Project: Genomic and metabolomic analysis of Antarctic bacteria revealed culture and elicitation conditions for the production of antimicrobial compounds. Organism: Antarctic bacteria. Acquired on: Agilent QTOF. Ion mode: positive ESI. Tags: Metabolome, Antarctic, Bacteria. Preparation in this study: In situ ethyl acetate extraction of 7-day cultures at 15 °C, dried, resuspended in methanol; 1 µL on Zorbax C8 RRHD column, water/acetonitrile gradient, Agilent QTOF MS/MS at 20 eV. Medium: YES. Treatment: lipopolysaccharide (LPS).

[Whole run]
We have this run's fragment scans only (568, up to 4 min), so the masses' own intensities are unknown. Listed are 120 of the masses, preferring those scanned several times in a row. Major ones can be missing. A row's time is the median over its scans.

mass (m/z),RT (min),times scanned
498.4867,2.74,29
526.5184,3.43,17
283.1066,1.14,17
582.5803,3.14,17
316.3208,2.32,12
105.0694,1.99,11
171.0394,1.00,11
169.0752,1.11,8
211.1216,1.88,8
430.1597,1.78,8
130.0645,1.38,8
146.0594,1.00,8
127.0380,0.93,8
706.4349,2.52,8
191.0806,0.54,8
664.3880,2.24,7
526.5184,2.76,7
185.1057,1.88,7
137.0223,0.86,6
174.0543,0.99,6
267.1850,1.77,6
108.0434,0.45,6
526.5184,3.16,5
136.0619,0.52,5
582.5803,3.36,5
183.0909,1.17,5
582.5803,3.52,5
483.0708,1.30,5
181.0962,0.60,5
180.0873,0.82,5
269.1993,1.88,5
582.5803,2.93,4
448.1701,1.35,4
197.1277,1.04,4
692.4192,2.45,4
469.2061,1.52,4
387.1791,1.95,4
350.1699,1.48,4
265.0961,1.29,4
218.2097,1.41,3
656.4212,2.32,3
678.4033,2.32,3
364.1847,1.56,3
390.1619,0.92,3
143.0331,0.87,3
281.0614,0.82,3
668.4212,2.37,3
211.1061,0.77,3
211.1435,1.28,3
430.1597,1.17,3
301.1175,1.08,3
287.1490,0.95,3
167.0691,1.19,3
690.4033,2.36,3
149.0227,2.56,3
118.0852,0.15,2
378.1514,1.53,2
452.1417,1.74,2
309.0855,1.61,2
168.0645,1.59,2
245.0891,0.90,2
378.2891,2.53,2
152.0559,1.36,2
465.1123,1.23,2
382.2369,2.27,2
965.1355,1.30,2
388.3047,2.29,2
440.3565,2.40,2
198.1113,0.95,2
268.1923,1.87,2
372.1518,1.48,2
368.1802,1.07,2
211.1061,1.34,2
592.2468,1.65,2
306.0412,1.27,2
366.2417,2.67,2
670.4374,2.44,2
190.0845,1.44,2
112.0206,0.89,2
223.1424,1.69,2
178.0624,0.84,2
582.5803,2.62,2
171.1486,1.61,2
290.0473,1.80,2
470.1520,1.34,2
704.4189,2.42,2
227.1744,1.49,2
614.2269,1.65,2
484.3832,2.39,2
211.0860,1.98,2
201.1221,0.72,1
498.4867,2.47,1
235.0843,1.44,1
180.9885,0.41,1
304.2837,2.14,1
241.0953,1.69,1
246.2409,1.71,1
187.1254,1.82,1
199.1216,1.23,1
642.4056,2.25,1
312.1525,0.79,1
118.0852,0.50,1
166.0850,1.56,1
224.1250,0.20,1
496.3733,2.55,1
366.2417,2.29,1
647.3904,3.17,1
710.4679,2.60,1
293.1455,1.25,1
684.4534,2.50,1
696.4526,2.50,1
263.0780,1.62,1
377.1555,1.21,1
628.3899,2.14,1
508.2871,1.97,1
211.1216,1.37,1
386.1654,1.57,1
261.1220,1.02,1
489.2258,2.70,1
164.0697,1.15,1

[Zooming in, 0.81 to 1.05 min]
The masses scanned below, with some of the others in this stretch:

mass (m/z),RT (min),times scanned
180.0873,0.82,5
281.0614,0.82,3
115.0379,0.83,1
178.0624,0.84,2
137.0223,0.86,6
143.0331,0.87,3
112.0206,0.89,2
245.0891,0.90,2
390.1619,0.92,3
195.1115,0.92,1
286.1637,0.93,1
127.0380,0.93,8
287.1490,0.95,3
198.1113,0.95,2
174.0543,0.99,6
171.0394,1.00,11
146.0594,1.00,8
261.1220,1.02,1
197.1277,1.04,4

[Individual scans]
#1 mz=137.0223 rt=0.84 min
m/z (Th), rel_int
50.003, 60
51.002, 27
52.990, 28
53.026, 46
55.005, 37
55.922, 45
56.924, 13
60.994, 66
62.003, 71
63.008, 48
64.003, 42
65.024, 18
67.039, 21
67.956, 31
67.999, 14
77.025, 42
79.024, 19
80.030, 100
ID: The ion is C7H5O3+. A better scan would help confirm this. Much of the strong signal is not assigned to this ion.

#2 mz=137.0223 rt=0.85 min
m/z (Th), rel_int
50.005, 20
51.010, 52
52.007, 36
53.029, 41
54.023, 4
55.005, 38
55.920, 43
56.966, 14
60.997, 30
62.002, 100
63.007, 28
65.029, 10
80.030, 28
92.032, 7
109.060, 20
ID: The ion is C7H5O3+. A better scan would help confirm this. Much of the strong signal is not assigned to this ion.

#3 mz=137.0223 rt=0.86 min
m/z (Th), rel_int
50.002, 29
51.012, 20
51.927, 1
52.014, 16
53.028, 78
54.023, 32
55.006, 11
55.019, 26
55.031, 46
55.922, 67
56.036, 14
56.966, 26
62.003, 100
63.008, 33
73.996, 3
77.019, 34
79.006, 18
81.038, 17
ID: The ion is C7H5O3+. A better scan would help confirm this. Much of the strong signal is not assigned to this ion.

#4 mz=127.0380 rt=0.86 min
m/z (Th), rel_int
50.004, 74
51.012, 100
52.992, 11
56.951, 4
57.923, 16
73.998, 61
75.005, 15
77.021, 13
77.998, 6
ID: Ion formula probably C6H7O3+. Much of the strong signal is not assigned to this ion.

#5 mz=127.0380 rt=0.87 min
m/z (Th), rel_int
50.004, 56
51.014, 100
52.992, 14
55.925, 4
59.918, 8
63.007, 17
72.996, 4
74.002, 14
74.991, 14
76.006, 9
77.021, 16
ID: Ion formula probably C6H7O3+. Much of the strong signal is not assigned to this ion.

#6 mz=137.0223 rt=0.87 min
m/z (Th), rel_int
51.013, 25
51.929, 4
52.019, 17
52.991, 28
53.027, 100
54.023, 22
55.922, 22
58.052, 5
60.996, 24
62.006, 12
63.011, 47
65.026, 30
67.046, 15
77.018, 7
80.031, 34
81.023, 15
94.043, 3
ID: The ion is C7H5O3+. A better scan would help confirm this. Much of the strong signal is not assigned to this ion.

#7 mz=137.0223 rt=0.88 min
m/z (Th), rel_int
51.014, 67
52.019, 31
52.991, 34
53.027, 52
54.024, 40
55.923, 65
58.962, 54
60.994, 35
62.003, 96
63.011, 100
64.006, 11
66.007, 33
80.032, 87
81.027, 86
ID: The ion is C7H5O3+. A better scan would help confirm this. Much of the strong signal is not assigned to this ion.

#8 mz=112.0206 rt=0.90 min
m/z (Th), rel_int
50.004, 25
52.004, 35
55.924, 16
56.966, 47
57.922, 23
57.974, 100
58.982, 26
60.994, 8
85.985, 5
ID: Likely inorganic or metal-containing ion. A better scan would help confirm this. Estimated probability 0.76.

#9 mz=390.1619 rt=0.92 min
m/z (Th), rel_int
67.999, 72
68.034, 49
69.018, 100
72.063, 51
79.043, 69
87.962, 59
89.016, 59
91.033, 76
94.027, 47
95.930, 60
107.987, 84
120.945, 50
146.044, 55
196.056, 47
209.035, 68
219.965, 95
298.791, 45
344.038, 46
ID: Ion formula probably C17H25N3NaO6+. This ion alone may not settle the call. Much of the strong signal is not assigned to this ion.

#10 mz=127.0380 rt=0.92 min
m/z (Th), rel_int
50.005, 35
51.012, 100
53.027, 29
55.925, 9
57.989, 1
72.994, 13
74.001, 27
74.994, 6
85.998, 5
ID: Ion formula probably C6H7O3+. Much of the strong signal is not assigned to this ion.

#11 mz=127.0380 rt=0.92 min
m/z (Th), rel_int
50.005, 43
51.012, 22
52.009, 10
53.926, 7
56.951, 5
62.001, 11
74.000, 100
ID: Ion formula probably C6H7O3+. Estimated probability 0.66.

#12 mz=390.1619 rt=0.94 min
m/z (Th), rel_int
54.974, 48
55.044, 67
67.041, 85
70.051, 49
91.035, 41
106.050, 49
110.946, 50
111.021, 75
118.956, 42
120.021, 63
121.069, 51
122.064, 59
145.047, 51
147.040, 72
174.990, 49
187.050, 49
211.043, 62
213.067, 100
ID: Ion formula probably C17H25N3NaO6+. This ion alone may not settle the call. Estimated probability 0.73.
Peak formulas, by exact mass:
  106.050 C3H8NO3+
  145.047 C4H10NaO4+

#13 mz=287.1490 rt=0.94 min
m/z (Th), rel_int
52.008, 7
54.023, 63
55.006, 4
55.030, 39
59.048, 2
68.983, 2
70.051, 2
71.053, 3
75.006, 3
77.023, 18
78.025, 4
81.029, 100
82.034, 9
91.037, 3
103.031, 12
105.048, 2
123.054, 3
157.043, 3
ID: Low-mass fragments fit 77.023 C2H5O3+, 55.030 C2H3N2+.

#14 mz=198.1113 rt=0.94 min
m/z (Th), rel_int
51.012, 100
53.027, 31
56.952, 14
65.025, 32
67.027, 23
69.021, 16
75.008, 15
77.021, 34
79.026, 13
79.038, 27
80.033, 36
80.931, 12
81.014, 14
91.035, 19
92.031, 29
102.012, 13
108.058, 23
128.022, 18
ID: Ion formula probably C10H16NO3+. Much of the strong signal is not assigned to this ion.

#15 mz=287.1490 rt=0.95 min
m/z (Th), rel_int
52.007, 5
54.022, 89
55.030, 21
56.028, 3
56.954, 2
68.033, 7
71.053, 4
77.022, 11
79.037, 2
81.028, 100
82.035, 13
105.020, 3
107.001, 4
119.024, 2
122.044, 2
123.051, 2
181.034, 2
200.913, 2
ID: Low-mass fragments fit 77.022 C2H5O3+, 55.030 C2H3N2+.

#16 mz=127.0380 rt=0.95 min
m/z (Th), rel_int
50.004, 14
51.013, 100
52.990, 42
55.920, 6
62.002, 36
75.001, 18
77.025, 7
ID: Ion formula probably C6H7O3+. A better scan would help confirm this. Much of the strong signal is not assigned to this ion.

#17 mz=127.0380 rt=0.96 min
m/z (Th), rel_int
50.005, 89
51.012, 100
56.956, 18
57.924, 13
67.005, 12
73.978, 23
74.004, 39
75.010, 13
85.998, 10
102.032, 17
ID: Ion formula probably C6H7O3+. Much of the strong signal is not assigned to this ion.

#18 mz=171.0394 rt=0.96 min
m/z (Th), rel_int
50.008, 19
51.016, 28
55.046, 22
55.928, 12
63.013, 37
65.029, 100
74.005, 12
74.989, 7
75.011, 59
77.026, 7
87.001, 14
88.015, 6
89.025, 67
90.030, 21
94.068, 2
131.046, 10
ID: Ion formula probably C9H8NaO2+. This ion alone may not settle the call. Much of the strong signal is not assigned to this ion.

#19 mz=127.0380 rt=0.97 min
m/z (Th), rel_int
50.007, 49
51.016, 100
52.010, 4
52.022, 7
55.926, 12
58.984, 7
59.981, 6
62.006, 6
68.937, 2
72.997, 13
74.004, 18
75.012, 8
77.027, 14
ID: Ion formula probably C6H7O3+. Much of the strong signal is not assigned to this ion.

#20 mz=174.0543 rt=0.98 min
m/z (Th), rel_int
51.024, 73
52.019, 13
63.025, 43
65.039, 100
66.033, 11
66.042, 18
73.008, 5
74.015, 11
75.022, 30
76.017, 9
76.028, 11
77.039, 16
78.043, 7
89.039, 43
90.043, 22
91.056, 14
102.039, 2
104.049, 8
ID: The ion is C10H8NO2+. Estimated probability 0.97.
Peak formulas, by exact mass:
  51.024 C4H3+
  52.019 C3H2N+
  65.039 C5H5+
  66.033 C4H4N+
  77.039 C6H5+
  89.039 C7H5+
  104.049 C7H6N+

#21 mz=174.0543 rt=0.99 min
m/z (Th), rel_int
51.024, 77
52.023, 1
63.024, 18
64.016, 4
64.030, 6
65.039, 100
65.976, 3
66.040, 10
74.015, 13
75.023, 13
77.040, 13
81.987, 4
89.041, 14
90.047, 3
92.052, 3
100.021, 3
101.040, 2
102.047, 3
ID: The ion is C10H8NO2+. Estimated probability 0.97.
Peak formulas, by exact mass:
  51.024 C4H3+
  63.024 C5H3+
  65.039 C5H5+

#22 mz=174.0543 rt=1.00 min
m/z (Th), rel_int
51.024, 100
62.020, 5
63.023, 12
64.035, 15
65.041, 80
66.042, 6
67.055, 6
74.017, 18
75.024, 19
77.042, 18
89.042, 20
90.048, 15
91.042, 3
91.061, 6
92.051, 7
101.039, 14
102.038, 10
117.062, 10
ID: Ion formula probably C10H8NO2+. A better scan would help confirm this. Much of the strong signal is not assigned to this ion.

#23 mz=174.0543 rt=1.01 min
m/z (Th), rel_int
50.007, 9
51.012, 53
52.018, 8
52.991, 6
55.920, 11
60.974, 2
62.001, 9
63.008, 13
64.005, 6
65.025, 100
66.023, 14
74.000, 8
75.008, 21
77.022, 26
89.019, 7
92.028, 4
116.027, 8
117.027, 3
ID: The ion is C10H8NO2+. A better scan would help confirm this. Much of the strong signal is not assigned to this ion.

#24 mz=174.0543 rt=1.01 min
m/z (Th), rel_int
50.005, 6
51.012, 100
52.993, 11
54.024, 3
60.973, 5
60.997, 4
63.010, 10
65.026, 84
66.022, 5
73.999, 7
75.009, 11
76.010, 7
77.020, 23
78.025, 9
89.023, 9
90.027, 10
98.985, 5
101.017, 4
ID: C10H8NO2+; most likely C10H7NO2 as [M+H]+. No structure assigned. A better scan would help confirm this. Estimated probability 0.78.

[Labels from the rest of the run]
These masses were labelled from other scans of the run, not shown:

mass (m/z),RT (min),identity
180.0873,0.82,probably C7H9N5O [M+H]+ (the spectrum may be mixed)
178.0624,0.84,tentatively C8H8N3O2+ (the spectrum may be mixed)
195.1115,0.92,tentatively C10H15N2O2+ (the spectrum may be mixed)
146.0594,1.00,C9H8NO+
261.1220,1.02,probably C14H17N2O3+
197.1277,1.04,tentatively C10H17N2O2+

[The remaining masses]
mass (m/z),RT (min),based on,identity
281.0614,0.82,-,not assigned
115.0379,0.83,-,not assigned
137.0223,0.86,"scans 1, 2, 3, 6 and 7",probably C7H5O3+ (the spectrum may be mixed)
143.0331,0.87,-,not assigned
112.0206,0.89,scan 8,probably an inorganic or metal-containing ion
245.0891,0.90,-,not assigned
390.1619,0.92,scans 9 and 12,tentatively C17H25N3NaO6+ (the spectrum may be mixed)
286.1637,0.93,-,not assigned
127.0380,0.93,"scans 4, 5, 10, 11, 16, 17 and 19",tentatively C6H7O3+ (the spectrum may be mixed)
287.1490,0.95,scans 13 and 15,not assigned
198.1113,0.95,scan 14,tentatively C10H16NO3+ (the spectrum may be mixed)
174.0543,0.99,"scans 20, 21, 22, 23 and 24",probably C10H7NO2 [M+H]+
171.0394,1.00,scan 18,tentatively C9H8NaO2+ (the spectrum may be mixed)